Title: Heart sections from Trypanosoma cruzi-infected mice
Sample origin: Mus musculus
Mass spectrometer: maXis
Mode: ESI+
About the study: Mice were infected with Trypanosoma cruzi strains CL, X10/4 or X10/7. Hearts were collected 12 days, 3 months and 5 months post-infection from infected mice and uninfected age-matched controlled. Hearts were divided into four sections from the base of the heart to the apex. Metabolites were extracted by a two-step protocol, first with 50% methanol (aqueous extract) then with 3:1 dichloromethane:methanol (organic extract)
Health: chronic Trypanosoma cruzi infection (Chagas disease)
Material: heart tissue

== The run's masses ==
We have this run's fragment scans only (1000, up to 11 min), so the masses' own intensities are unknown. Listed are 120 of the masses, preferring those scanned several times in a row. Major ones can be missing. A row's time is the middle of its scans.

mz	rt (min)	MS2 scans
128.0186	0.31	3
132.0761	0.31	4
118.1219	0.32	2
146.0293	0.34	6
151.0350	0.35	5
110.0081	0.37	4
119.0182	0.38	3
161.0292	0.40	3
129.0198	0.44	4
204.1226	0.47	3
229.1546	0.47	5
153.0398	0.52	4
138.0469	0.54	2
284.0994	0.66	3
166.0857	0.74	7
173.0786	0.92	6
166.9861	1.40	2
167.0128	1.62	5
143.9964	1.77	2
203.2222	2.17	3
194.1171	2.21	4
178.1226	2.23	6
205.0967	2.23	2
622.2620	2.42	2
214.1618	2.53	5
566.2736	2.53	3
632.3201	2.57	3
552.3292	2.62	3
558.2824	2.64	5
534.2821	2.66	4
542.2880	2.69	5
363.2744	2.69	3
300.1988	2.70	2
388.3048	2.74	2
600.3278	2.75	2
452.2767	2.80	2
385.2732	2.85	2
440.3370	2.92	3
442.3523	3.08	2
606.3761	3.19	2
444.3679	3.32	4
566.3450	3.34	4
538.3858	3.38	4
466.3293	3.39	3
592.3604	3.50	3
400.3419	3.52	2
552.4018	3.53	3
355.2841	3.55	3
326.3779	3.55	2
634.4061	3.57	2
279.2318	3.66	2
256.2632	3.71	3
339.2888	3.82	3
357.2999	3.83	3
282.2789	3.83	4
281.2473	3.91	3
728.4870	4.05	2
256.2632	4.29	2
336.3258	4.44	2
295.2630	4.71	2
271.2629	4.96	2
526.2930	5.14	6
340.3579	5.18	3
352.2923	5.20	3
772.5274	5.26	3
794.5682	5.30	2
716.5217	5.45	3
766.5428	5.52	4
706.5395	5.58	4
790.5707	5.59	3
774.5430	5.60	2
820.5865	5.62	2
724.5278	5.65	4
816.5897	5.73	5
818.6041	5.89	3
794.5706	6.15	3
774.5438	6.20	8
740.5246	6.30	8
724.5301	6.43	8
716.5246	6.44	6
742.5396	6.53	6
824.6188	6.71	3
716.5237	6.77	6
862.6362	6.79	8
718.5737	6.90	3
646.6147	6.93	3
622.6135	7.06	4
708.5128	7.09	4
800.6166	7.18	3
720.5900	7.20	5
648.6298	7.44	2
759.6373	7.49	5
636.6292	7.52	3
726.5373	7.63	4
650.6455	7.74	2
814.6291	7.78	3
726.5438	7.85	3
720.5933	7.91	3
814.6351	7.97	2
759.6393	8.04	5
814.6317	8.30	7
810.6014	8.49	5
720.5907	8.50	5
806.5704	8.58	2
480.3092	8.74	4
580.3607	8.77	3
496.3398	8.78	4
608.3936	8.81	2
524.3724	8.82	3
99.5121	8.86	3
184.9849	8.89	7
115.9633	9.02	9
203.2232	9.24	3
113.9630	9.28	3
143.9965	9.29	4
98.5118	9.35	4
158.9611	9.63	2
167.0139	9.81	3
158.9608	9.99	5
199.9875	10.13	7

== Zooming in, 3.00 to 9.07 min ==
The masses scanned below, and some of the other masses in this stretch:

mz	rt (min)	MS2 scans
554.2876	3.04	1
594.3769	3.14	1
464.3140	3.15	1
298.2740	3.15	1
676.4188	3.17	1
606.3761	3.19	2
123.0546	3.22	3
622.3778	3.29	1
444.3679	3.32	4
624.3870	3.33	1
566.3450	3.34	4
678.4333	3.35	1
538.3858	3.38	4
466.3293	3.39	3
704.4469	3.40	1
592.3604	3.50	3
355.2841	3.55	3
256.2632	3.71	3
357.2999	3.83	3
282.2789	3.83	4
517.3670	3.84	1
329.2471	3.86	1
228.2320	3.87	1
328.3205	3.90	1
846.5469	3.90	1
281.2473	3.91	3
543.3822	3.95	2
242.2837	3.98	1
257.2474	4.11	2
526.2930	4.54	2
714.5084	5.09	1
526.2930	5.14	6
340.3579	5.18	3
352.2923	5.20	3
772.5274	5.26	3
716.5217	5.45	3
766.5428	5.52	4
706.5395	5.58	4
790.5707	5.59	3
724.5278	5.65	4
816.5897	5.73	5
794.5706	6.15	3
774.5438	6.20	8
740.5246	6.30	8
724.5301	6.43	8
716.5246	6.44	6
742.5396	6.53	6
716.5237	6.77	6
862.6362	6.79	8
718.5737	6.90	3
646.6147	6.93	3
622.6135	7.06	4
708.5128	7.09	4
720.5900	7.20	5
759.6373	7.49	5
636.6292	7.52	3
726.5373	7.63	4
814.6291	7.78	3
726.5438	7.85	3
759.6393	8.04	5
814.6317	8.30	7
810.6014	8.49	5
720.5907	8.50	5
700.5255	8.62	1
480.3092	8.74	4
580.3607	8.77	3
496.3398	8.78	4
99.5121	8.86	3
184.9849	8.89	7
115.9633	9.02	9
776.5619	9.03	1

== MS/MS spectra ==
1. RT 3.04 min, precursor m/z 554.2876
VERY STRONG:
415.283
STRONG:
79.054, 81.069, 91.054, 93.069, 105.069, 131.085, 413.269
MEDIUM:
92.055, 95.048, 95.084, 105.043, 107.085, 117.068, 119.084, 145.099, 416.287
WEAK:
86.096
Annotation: Precursor loses C2H8NO4P to 413.269. Fragments with one fitting formula: 107.085 C8H11+, 86.096 C5H12N+, 79.054 C6H7+.

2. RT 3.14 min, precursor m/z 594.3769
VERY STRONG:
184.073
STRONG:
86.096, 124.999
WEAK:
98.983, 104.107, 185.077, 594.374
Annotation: Probably PC 21:1;O, C29H57NO9P, as [M]+. Estimated probability 0.84.
Fragment ions: 86.096 = C5H12N+; 594.374 = precursor

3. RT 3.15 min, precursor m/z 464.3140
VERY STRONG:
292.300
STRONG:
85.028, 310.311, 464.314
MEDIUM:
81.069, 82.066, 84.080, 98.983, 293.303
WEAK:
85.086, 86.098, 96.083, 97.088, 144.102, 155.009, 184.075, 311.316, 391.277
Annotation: A weak lead: LPE O-18:2, C23H46NO6P, [M+H]+. Estimated probability 0.69.
Fragment ions: 81.069 = C6H9+; 82.066 = C5H8N+; 84.080 = C5H10N+; 85.028 = C4H5O2+; 98.983 = H4O4P+; 144.102 = C7H14NO2+; 155.009 = C3H8O5P+; 292.300 = C20H38N+; 310.311 = C20H40NO+; 464.314 = precursor

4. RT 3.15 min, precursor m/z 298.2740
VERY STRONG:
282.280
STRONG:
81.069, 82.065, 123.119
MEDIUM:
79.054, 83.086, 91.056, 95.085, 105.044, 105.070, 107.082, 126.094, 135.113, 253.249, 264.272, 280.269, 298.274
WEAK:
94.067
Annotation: Composition C18H36NO2+; not identified further.

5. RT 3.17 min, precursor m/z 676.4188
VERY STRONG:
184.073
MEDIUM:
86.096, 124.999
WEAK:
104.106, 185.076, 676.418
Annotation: Probably PC 26:3;O2, C34H62NO10P, as [M+H]+. Estimated probability 0.85.
Fragment ions: 86.096 = C5H12N+; 676.418 = precursor

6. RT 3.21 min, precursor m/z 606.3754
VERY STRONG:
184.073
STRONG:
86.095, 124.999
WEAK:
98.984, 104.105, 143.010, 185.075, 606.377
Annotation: A weak lead: PC 22:2;O, C30H56NO9P, [M+H]+. Estimated probability 0.56.
Fragment ions: 86.095 = C5H12N+; 606.377 = precursor

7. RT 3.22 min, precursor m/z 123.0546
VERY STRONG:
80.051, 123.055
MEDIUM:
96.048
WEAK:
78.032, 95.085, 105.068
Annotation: [M+H]+ of C6H6N2O, probably Nicotinamide, NC(=O)c1cccnc1. Estimated probability 0.75. Likely class: Pyridines and derivatives. A better scan would help confirm this.
Structure candidates for C6H6N2O [M+H]+, most likely first: Nicotinamide, NC(=O)c1cccnc1: 0.75; Isonicotinamide, NC(=O)c1ccncc1: 0.05; not listed: 0.20
Fragment ions: 78.032 = C5H4N+ (loss of CH3NO); 80.051 = C5H6N+ (loss of HNCO); 123.055 = precursor

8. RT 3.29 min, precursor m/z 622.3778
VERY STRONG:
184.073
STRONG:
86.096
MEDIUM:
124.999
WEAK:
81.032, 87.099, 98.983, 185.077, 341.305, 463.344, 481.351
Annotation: Likely formula C30H56NO10P ([M+H]+, ion C30H57NO10P+). Estimated probability 0.71. Likely class: Glycerophospholipids.
Fragment ions: 81.032 = C5H5O+; 86.096 = C5H12N+; 481.351 = C28H49O6+

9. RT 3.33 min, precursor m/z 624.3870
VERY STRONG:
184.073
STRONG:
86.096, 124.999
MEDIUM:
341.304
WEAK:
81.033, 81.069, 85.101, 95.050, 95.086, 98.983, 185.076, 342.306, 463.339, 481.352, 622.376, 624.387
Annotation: A weak lead: PC 22:1;O2, C30H58NO10P, [M+H]+. Estimated probability 0.91.
Fragment ions: 81.033 = C5H5O+; 86.096 = C5H12N+; 98.983 = H4O4P+; 341.304 = C21H41O3+; 463.339 = C28H47O5+; 481.352 = C28H49O6+; 624.387 = precursor

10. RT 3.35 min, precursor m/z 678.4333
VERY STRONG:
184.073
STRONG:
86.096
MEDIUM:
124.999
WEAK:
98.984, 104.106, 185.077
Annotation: Tentative formulas, best first: C39H61NNaO7+ 0.10. Fragments with one fitting formula: 86.096 C5H12N+.

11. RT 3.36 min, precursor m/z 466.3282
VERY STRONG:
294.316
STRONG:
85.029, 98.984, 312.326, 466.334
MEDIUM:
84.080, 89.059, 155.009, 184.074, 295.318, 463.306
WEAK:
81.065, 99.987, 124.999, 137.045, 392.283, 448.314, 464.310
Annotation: Probably LPE O-18:1, C23H48NO6P, as [M+H]+. Estimated probability 0.82.
Fragment ions: 84.080 = C5H10N+; 85.029 = C4H5O2+; 98.984 = H4O4P+; 155.009 = C3H8O5P+; 294.316 = C20H40N+; 312.326 = C20H42NO+; 448.314 = C23H47NO5P+ (loss of H2O)

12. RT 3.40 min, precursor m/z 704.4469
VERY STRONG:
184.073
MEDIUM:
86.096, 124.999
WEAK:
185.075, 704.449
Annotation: A weak lead: PC 28:3;O2, C36H66NO10P, [M+H]+. Estimated probability 0.66.
Fragment ions: 86.096 = C5H12N+; 704.449 = precursor

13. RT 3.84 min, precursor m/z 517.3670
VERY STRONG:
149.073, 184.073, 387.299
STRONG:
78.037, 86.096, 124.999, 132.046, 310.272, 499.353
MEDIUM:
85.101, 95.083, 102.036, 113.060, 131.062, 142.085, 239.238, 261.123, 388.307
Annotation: Tentative formulas, best first: C27H53N2O5S+ 0.48. Precursor loses H2O to 499.353. Fragments with one fitting formula: 86.096 C5H12N+, 85.101 C6H13+.

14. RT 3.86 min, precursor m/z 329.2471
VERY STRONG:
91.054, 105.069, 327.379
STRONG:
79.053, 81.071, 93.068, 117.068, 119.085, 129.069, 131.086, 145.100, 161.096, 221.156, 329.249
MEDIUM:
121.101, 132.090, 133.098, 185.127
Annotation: Likely formula C22H32O2 ([M+H]+, ion C22H33O2+). Estimated probability 0.71.
Structure candidates for C22H32O2 [M+H]+, most likely first: C=C(C)C1(O)CCC2C3CCC4CC(=O)C=CC4(C)C3CCC21C: 0.21; not listed: 0.79
Fragment ions: 79.053 = C6H7+; 81.071 = C6H9+; 91.054 = C7H7+; 93.068 = C7H9+; 105.069 = C8H9+; 117.068 = C9H9+; 119.085 = C9H11+; 121.101 = C9H13+; 129.069 = C10H9+; 131.086 = C10H11+; 145.100 = C11H13+; 161.096 = C11H13O+; 329.249 = precursor

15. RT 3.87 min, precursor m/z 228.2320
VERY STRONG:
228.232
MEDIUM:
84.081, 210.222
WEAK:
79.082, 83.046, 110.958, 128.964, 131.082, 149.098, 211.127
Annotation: Ion formula probably C14H30NO+.

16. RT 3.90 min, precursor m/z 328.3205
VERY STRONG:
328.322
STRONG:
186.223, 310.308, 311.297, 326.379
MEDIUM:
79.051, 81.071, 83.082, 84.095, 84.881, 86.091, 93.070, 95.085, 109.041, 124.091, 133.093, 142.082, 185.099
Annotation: Composition C20H42NO2+; not identified further.

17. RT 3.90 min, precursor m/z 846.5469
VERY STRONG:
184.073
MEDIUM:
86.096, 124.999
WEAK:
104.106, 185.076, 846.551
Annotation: A weak lead: PC 36:4;O4, C44H80NO12P, [M+H]+. Estimated probability 0.51.
Fragment ions: 86.096 = C5H12N+; 846.551 = precursor

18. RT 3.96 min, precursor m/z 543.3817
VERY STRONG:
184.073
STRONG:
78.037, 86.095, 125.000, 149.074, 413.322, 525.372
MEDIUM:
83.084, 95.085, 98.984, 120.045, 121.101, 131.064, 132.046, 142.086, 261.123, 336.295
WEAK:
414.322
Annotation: Precursor loses H2O to 525.372. Fragments with one fitting formula: 121.101 C9H13+, 86.095 C5H12N+, 83.084 C6H11+.

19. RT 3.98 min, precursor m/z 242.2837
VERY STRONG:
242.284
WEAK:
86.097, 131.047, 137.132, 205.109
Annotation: Composition C16H36N+; not identified further.

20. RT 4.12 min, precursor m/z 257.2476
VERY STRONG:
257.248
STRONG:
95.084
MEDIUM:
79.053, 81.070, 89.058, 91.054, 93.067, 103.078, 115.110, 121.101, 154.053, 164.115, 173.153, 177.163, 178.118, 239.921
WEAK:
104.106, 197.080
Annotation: Likely formula C16H32O2 ([M+H]+, ion C16H33O2+). Estimated probability 0.79.
Structure candidates for C16H32O2 [M+H]+, most likely first: Methyl pentadecanoate, CCCCCCCCCCCCCCC(=O)OC: 0.28; not listed: 0.72
Fragment ions: 79.053 = C6H7+; 81.070 = C6H9+; 95.084 = C7H11+; 115.110 = C7H15O+; 121.101 = C9H13+; 173.153 = C10H21O2+ (loss of C6H12); 177.163 = C13H21+; 257.248 = precursor

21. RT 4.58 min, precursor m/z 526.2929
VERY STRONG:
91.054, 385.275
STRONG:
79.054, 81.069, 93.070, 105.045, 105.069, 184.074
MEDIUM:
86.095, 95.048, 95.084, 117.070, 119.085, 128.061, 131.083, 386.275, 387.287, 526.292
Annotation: Composition C27H45NO7P+; not identified further. Estimated probability 0.99. Likely class: Glycerophospholipids.
Fragment ions: 79.054 = C6H7+; 81.069 = C6H9+; 86.095 = C5H12N+; 91.054 = C7H7+; 93.070 = C7H9+; 95.048 = C6H7O+; 95.084 = C7H11+; 105.069 = C8H9+; 117.070 = C9H9+; 119.085 = C9H11+; 131.083 = C10H11+; 385.275 = C25H37O3+; 387.287 = C25H39O3+; 526.292 = precursor

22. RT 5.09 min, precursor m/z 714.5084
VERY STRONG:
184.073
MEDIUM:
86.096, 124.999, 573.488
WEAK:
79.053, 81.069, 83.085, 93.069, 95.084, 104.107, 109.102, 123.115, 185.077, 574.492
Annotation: Ion formula probably C39H73NO8P+. Estimated probability 0.82.
Fragment ions: 81.069 = C6H9+; 86.096 = C5H12N+; 95.084 = C7H11+; 573.488 = C37H65O4+; 574.492 = C33H69NO4P+

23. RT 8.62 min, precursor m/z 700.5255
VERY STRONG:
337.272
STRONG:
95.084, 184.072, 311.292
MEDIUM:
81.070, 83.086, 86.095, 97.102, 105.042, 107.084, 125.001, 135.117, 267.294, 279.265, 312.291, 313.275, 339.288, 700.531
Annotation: Ion formula probably C39H75NO7P+. Estimated probability 0.80. Likely class: Glycerophospholipids.
Fragment ions: 81.070 = C6H9+; 83.086 = C6H11+; 86.095 = C5H12N+; 95.084 = C7H11+; 97.102 = C7H13+; 107.084 = C8H11+; 135.117 = C10H15+; 279.265 = C19H35O+; 311.292 = C20H39O2+; 337.272 = C21H37O3+; 339.288 = C21H39O3+; 700.531 = precursor

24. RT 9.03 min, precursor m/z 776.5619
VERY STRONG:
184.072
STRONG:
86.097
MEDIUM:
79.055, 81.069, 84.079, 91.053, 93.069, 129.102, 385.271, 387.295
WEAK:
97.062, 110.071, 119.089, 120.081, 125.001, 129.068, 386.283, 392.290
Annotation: Ion formula probably C45H79NO7P+.
Fragment ions: 79.055 = C6H7+; 81.069 = C6H9+; 84.079 = C5H10N+; 86.097 = C5H12N+; 91.053 = C7H7+; 93.069 = C7H9+; 97.062 = C6H9O+; 120.081 = C8H10N+; 129.068 = C10H9+

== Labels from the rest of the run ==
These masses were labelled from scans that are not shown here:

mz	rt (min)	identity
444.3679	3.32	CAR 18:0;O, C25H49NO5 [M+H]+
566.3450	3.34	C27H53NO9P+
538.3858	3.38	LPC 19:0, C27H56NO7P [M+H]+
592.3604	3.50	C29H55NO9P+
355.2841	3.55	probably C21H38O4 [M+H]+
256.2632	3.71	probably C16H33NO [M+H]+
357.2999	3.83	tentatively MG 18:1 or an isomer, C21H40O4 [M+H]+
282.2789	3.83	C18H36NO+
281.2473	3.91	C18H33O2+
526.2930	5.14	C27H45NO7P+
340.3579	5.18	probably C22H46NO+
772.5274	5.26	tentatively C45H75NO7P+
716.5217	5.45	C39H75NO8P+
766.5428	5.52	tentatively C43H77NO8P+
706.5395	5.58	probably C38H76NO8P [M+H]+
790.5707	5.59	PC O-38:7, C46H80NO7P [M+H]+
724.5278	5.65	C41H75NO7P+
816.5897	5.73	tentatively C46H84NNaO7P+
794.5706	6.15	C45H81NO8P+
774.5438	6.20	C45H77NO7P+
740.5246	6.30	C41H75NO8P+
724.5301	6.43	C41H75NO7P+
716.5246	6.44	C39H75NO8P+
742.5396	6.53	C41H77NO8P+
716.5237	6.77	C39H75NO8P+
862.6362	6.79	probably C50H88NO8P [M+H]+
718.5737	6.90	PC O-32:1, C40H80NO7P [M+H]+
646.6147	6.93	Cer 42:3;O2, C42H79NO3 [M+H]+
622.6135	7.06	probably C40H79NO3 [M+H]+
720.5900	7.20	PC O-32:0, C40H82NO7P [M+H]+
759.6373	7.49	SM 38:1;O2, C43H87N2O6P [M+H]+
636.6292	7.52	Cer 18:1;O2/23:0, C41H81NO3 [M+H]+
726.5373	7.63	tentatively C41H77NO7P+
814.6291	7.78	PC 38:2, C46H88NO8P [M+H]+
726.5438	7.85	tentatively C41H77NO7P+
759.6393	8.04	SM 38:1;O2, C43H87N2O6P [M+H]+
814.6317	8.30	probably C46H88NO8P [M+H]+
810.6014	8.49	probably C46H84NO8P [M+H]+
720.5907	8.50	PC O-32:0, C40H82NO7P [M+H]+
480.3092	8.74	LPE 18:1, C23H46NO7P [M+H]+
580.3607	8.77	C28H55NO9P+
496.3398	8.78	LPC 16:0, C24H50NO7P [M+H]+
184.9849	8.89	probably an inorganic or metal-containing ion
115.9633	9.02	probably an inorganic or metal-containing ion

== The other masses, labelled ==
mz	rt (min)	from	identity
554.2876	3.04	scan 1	unassigned
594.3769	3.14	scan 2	likely PC 21:1;O, C29H57NO9P [M]+
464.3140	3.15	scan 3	tentatively LPE O-18:2, C23H46NO6P [M+H]+
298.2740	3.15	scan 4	probably C18H36NO2+
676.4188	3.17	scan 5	likely PC 26:3;O2, C34H62NO10P [M+H]+
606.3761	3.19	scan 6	tentatively PC 22:2;O, C30H56NO9P [M+H]+
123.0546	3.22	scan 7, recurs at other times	likely Nicotinamide, C6H6N2O [M+H]+ (perhaps background, or a peak's tail)
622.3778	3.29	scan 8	probably C30H56NO10P [M+H]+
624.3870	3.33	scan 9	tentatively PC 22:1;O2, C30H58NO10P [M+H]+
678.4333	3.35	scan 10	unassigned
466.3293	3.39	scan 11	likely LPE O-18:1, C23H48NO6P [M+H]+
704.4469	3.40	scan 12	tentatively PC 28:3;O2, C36H66NO10P [M+H]+
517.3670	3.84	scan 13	unassigned
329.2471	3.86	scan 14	probably C22H32O2 [M+H]+
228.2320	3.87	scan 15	tentatively C14H30NO+
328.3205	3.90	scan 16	probably C20H42NO2+
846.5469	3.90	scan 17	tentatively PC 36:4;O4, C44H80NO12P [M+H]+
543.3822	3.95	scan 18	unassigned
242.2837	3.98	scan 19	probably C16H36N+
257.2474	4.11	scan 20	probably C16H32O2 [M+H]+
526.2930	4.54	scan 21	C27H45NO7P+
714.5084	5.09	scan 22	tentatively C39H73NO8P+
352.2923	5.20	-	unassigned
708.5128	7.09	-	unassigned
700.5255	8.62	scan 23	tentatively C39H75NO7P+
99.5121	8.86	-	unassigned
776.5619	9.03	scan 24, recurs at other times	tentatively C45H79NO7P+ (perhaps background, or a peak's tail)